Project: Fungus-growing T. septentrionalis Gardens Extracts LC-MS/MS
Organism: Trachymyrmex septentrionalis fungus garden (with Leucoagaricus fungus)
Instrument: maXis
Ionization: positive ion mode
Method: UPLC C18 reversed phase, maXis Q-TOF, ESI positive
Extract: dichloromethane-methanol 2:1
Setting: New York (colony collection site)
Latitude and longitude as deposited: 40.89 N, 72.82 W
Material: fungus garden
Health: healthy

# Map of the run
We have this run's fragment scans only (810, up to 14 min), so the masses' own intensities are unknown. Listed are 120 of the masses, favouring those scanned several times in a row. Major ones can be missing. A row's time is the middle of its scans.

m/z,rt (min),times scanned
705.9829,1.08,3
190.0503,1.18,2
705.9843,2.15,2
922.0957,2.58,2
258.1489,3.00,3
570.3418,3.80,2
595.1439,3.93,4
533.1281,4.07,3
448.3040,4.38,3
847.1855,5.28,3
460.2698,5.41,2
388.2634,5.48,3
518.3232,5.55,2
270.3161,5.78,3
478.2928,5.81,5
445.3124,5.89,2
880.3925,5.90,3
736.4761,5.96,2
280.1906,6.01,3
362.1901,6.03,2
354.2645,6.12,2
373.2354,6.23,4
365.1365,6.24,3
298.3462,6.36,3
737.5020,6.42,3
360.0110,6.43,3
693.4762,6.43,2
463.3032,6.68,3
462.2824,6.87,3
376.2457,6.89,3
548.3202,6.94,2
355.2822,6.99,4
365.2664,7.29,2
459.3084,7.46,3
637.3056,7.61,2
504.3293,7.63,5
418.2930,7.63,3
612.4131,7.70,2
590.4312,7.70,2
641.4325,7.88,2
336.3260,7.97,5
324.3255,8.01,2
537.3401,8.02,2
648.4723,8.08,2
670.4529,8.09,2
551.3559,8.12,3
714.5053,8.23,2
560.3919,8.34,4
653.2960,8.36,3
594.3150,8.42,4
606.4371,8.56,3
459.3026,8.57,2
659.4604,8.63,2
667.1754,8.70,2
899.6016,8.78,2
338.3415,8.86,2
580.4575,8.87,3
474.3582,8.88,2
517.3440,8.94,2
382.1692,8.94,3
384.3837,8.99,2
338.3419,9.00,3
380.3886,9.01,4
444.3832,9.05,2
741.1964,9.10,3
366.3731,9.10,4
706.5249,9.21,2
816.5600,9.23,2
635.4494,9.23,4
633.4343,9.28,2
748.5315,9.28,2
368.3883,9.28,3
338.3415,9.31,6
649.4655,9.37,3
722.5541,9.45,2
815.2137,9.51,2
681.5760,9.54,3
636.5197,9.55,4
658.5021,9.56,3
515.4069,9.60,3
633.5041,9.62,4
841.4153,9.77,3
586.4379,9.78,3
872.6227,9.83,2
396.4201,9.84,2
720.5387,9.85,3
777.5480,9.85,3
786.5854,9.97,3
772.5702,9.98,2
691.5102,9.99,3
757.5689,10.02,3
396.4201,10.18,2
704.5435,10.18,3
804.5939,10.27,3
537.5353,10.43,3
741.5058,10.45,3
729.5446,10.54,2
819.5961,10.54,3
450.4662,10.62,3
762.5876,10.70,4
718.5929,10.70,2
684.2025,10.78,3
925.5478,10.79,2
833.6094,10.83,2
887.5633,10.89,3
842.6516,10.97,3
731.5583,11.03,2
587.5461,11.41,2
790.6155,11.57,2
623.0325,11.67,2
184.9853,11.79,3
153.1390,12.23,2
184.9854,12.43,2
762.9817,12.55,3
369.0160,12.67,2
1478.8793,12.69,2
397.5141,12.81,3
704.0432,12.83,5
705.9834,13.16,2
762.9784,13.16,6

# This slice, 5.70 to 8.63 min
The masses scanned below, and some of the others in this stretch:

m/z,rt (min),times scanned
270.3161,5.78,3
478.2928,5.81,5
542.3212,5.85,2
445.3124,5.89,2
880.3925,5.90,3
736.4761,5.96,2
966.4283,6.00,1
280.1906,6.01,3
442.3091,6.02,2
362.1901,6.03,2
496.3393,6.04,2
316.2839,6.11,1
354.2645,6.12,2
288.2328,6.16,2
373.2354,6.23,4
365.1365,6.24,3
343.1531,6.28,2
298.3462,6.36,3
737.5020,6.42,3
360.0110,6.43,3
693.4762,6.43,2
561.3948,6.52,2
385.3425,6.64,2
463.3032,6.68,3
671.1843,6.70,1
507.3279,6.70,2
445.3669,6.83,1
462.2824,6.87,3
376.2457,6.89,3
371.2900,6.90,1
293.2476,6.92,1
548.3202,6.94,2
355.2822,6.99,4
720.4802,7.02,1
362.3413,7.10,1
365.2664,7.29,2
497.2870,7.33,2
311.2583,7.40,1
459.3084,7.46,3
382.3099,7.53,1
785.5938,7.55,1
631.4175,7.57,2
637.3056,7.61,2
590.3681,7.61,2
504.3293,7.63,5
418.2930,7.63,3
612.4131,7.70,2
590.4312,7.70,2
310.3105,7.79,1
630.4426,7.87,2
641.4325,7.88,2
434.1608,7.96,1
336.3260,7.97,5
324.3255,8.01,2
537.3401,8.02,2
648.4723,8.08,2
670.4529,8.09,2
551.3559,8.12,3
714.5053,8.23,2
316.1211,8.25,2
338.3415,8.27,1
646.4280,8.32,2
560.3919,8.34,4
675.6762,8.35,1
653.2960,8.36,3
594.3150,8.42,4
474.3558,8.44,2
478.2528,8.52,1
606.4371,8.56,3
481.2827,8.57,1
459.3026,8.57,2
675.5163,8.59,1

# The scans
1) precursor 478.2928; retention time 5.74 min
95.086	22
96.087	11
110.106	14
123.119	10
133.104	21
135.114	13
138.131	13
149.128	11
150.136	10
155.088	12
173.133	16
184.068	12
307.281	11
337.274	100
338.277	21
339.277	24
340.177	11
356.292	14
Composition C23H45NO7P+; not identified further. A better scan would help confirm this.

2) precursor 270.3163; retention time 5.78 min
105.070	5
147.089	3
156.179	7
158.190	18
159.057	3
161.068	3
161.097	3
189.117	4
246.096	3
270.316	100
Ion formula probably C18H40N+.

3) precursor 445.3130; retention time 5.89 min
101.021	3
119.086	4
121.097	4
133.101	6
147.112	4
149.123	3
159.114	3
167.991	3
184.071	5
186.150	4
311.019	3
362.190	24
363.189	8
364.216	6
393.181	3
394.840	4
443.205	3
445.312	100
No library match. No formula scored well. Small ions: 147.112 C6H15N2O2+, 119.086 C9H11+.

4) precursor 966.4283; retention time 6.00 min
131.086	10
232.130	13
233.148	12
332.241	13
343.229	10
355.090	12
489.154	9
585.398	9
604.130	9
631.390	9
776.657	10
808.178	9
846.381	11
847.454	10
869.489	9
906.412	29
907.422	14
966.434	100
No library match. No formula scored well. Mass differences fit C2H4O2 to 906.412. Small ions: 131.086 C10H11+.

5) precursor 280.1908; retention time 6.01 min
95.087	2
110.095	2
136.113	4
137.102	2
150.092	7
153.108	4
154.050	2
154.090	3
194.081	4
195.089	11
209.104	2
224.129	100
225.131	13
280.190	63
Likely formula C16H25NO3 ([M+H]+, ion C16H26NO3+).
Annotated peaks:
m/z 280.190 C16H26NO3+ (precursor)
m/z 224.129 C12H18NO3+
m/z 195.089 C10H13NO3+•
m/z 150.092 C9H12NO+

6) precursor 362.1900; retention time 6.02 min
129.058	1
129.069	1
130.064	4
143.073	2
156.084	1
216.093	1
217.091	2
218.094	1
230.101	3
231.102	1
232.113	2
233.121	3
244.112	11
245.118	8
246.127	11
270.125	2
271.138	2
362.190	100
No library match. Candidate ion formulas, none certain: C19H28N3O2S+ 0.11.

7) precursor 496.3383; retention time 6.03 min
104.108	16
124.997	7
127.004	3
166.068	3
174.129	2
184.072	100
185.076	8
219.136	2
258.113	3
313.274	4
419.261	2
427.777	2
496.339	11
Lipid: LPC 16:0 (C24H50NO7P, [M+H]+).
Annotated peaks:
m/z 496.339 C24H51NO7P+ (precursor)
m/z 313.274 C19H37O3+
m/z 184.072 C5H15NO4P+
m/z 104.108 C5H14NO+

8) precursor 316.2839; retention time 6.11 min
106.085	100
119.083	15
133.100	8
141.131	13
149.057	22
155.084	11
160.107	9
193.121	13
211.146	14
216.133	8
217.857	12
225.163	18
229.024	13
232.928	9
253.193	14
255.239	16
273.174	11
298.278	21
Ion formula probably C18H38NO3+. Some main peaks are unassigned, so the spectrum may be mixed.

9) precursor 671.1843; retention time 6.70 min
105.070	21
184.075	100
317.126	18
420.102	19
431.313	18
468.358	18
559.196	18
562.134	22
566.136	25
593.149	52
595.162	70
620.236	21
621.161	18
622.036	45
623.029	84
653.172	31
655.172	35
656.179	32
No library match. No formula scored well. Mass differences fit H2O to 653.172. Small ions: 105.070 C8H9+.

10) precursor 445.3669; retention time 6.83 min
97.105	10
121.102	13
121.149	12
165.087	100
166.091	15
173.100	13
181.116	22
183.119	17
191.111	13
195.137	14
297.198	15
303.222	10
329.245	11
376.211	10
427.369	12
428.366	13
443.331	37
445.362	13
Ion formula probably C29H49O3+. Some main peaks are unassigned, so the spectrum may be mixed.

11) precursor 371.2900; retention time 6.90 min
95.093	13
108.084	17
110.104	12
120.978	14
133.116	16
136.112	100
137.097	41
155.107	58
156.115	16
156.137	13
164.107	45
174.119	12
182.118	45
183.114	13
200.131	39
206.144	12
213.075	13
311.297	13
Composition C20H39N2O4+; not identified further.
Annotated peaks:
m/z 200.131 C13H16N2+•
m/z 183.114 C9H15N2O2+
m/z 182.118 C10H16NO2+
m/z 164.107 C10H14NO+
m/z 156.137 C9H18NO+
m/z 155.107 C9H15O2+
m/z 137.097 C9H13O+
m/z 136.112 C9H14N+

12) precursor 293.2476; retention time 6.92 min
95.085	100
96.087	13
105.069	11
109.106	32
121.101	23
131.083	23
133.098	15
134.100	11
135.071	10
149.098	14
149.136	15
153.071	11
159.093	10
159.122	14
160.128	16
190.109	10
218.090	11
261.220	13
Likely formula C19H32O2 ([M+H]+, ion C19H33O2+). Some main peaks are unassigned, so the spectrum may be mixed.

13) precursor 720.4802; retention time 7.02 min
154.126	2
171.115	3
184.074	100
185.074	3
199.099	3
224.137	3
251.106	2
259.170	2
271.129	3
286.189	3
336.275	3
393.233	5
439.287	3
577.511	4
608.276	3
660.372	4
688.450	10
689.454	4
Likely the lipid PS 31:1 (C37H70NO10P, [M+H]+).
Annotated peaks:
m/z 688.450 C36H67NO9P+
m/z 184.074 C5H15NO4P+

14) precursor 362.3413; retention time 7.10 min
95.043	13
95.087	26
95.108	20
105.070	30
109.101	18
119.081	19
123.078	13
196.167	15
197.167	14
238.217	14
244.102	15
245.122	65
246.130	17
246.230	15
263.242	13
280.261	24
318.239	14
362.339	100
Likely formula C24H43NO ([M+H]+, ion C24H44NO+). Some main peaks are unassigned, so the spectrum may be mixed.

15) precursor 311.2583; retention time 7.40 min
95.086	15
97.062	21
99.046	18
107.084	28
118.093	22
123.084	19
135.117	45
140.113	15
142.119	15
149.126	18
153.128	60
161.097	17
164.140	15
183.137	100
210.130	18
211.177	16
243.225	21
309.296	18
Composition C19H35O3+; not identified further. Some main peaks are unassigned, so the spectrum may be mixed.

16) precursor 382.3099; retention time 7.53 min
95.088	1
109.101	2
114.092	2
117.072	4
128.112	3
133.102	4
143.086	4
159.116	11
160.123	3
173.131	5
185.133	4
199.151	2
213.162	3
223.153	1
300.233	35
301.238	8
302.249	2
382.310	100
Likely formula C26H39NO ([M+H]+, ion C26H40NO+). Class: Prenol lipids.
Annotated peaks:
m/z 382.310 C26H40NO+ (precursor)
m/z 302.249 C20H32NO+
m/z 300.233 C20H30NO+
m/z 185.133 C14H17+
m/z 173.131 C13H17+
m/z 159.116 C12H15+
m/z 143.086 C11H11+
m/z 133.102 C10H13+
m/z 114.092 C6H12NO+
m/z 109.101 C8H13+
Chance of each structure for C26H39NO [M+H]+:
CC(C)c1ccc2c(c1)CCC1C(C)(C(=O)NC3CCCCC3)CCCC21C: 48%
C=C1CC23CCC4C(C)(C(=O)NC5CCCCC5)CCCC4(C)C2=CCC1C3: 12%
something else: 40%

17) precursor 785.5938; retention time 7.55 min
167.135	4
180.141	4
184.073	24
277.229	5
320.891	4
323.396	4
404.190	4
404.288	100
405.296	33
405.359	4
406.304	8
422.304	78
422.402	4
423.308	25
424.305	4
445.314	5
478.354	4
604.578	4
Appears at about the same time as scan 16, and together they fit one molecule, C26H39NO, as [M+H]+ there and [2M+Na]+ here. The ion is then C52H78N2NaO2+.

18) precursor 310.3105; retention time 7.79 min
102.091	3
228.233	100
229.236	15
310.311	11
Likely formula C20H39NO ([M+H]+, ion C20H40NO+).
Annotated peaks:
m/z 310.311 C20H40NO+ (precursor)
m/z 228.233 C14H30NO+
Chance of each structure for C20H39NO [M+H]+:
N-cyclohexyltetradecanamide, CCCCCCCCCCCCCC(=O)NC1CCCCC1: 46%
something else: 54%

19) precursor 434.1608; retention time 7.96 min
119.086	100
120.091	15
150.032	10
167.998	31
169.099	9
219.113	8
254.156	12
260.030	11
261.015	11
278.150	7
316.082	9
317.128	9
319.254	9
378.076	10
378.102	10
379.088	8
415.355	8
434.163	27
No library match. No formula scored well. Small ions: 119.086 C9H11+.

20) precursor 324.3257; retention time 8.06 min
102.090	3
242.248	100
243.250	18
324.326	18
Likely formula C21H41NO ([M+H]+, ion C21H42NO+).
Annotated peaks:
m/z 324.326 C21H42NO+ (precursor)
m/z 242.248 C15H32NO+
Chance of each structure for C21H41NO [M+H]+:
CCCCCCCCCCCCCCC(=O)NC1CCCCC1 (in silico): 23%
something else: 77%

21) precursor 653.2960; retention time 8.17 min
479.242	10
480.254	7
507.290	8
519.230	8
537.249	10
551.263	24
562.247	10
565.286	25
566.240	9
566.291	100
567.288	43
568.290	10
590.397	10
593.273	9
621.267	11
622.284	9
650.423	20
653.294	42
Likely formula C37H40N4O7 ([M+H]+, ion C37H41N4O7+). Class: Tetrapyrroles and derivatives.
Annotated peaks:
m/z 653.294 C37H41N4O7+ (precursor)
m/z 621.267 C36H37N4O6+
m/z 593.273 C35H37N4O5+
m/z 567.288 C35H39N2O5+
m/z 566.291 C36H40NO5+
m/z 565.286 C34H37N4O4+
m/z 551.263 C33H35N4O4+
m/z 537.249 C32H33N4O4+
m/z 519.230 C33H31N2O4+
m/z 480.254 C32H34NO3+
Chance of each structure for C37H40N4O7 [M+H]+:
C=Cc1c(C)c2cc3nc(c4c5nc(cc6[nH]c(cc1[nH]2)c(C)c6CC)C(C)=C5C(=O)OC4(OC)C(=O)OC)C(CCC(=O)OC)C3C: 15%
C=Cc1c(C)c2cc3nc(c(C(=O)C(=O)OC)c4nc(cc5[nH]c(cc1[nH]2)c(C)c5CC)C(C)=C4C(=O)OC)C(CCC(=O)OC)C3C (in silico): 5%
something else: 80%

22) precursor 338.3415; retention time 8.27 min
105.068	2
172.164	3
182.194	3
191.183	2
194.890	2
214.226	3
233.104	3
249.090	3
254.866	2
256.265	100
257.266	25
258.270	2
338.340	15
Tentatively N-cyclohexylhexadecanamide, CCCCCCCCCCCCCCCC(=O)NC1CCCCC1 or a related isomer (C22H43NO, [M+H]+). A better scan would help confirm this.
Annotated peaks:
m/z 338.340 C22H44NO+ (precursor)
m/z 256.265 C16H34NO+

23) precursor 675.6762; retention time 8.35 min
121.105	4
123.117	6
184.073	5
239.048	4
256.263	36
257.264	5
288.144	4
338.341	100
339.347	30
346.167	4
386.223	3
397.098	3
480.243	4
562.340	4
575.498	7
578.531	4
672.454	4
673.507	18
Appears at about the same time as scan 22, and together they fit one molecule, C22H43NO, as [M+H]+ there and [2M+H]+ here. So this ion is probably C44H87N2O2+.
Annotated peaks:
m/z 338.341 C22H44NO+
m/z 256.263 C16H34NO+
m/z 123.117 C9H15+

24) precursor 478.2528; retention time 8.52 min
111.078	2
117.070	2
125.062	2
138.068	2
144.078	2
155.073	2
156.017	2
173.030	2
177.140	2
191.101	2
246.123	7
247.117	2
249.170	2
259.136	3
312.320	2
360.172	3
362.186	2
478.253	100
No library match. No formula scored well. Small ions: 117.070 C9H9+.

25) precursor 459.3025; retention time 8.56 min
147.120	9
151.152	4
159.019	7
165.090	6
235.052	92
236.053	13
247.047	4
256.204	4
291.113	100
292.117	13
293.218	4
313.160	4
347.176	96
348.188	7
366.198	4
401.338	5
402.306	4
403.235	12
Likely formula C28H43O3P ([M+H]+, ion C28H44O3P+). Class: Benzene and substituted derivatives.
Annotated peaks:
m/z 347.176 C20H28O3P+
m/z 291.113 C16H20O3P+
m/z 235.052 C12H12O3P+
Chance of each structure for C28H43O3P [M+H]+:
bis(2,4-ditert-butylphenyl) hydrogen phosphite, CC(C)(C)c1ccc(OP(O)Oc2ccc(C(C)(C)C)cc2C(C)(C)C)c(C(C)(C)C)c1: 49%
bis(3,5-ditert-butylphenyl) hydrogen phosphite, CC(C)(C)c1cc(OP(O)Oc2cc(C(C)(C)C)cc(C(C)(C)C)c2)cc(C(C)(C)C)c1: 3%
bis(3,4-ditert-butylphenyl) hydrogen phosphite, CC(C)(C)c1ccc(OP(O)Oc2ccc(C(C)(C)C)c(C(C)(C)C)c2)cc1C(C)(C)C: 3%
something else: 45%

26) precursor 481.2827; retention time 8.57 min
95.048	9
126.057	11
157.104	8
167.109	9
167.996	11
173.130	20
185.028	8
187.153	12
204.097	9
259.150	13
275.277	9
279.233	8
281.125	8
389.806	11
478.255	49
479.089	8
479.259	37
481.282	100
Appears at about the same time as scan 25, and the two masses fit one molecule, C28H43O3P, as [M+H]+ there and [M+Na]+ here. The ion is then C28H43NaO3P+.

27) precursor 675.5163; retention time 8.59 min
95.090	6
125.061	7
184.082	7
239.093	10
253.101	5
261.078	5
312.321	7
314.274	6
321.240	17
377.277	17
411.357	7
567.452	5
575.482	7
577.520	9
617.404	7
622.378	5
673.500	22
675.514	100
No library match. Candidate ion formulas, none certain: C36H71N2O9+ 0.08. Small ions: 125.061 C7H9O2+.

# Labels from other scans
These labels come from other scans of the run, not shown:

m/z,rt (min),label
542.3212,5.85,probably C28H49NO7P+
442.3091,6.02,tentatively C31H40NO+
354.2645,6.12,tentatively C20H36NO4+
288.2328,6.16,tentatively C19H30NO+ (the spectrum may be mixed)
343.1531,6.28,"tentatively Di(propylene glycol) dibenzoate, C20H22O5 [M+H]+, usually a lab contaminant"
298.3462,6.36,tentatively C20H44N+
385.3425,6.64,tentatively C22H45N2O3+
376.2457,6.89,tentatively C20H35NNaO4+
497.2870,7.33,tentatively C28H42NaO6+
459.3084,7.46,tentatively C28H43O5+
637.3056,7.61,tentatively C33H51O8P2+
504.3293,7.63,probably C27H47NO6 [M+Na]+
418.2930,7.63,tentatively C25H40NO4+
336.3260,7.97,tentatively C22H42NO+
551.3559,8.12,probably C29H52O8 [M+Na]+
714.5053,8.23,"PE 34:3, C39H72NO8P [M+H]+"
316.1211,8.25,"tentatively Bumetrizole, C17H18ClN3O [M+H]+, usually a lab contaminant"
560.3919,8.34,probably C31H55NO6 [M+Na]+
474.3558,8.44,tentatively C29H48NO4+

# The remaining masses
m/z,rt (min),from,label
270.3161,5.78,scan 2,tentatively C18H40N+
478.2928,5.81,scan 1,probably C23H45NO7P+
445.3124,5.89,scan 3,unassigned
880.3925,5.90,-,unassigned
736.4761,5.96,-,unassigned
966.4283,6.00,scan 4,unassigned
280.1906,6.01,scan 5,probably C16H25NO3 [M+H]+
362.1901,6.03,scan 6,unassigned
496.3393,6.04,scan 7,"LPC 16:0, C24H50NO7P [M+H]+"
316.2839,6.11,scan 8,tentatively C18H38NO3+ (the spectrum may be mixed)
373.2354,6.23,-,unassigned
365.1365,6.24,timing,"probably [M+Na]+ of the molecule that gives 343.1531 (tentatively Di(propylene glycol) dibenzoate), usually a lab contaminant"
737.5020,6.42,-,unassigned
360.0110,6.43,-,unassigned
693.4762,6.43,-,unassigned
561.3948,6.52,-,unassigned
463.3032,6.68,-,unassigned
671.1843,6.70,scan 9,unassigned
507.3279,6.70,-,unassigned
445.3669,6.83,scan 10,tentatively C29H49O3+ (the spectrum may be mixed)
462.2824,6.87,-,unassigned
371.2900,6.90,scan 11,C20H39N2O4+
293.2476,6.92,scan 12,probably C19H32O2 [M+H]+ (the spectrum may be mixed)
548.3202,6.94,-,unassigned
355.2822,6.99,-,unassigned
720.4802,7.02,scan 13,"likely PS 31:1, C37H70NO10P [M+H]+"
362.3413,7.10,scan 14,probably C24H43NO [M+H]+ (the spectrum may be mixed)
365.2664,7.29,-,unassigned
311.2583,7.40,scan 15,probably C19H35O3+ (the spectrum may be mixed)
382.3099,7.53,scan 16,probably C26H39NO [M+H]+
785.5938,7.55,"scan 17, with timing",probably [2M+Na]+ of the molecule that gives 382.3099 (C26H39NO)
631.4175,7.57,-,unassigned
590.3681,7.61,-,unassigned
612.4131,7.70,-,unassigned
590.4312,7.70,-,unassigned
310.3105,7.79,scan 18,probably C20H39NO [M+H]+
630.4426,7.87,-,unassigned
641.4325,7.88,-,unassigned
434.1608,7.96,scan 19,unassigned
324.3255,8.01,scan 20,probably C21H41NO [M+H]+
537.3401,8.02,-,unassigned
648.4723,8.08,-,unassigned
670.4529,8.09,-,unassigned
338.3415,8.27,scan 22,"tentatively N-cyclohexylhexadecanamide or an isomer, C22H43NO [M+H]+, usually a lab contaminant"
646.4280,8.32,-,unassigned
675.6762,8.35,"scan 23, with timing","probably [2M+H]+ of the molecule that gives 338.3415 (tentatively N-cyclohexylhexadecanamide or an isomer), usually a lab contaminant"
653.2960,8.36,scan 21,probably C37H40N4O7 [M+H]+
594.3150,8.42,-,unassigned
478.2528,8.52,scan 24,unassigned
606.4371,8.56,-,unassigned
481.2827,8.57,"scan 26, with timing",probably [M+Na]+ of the molecule that gives 459.3026 (C28H43O3P)
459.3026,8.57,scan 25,probably C28H43O3P [M+H]+
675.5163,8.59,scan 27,unassigned

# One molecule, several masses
- At 6.28 min, 2 masses probably come from one molecule, tentatively Di(propylene glycol) dibenzoate (C20H22O5), usually a lab contaminant: 343.1531 [M+H]+ and 365.1365 [M+Na]+.
- At 7.53 min, 2 masses probably come from one molecule, C26H39NO: 382.3099 [M+H]+ and 785.5938 [2M+Na]+.
- At 8.27 min, 2 masses probably come from one molecule, tentatively N-cyclohexylhexadecanamide or an isomer (C22H43NO), usually a lab contaminant: 338.3415 [M+H]+ and 675.6762 [2M+H]+.
- At 8.57 min, 2 masses probably come from one molecule, C28H43O3P: 459.3026 [M+H]+ and 481.2827 [M+Na]+.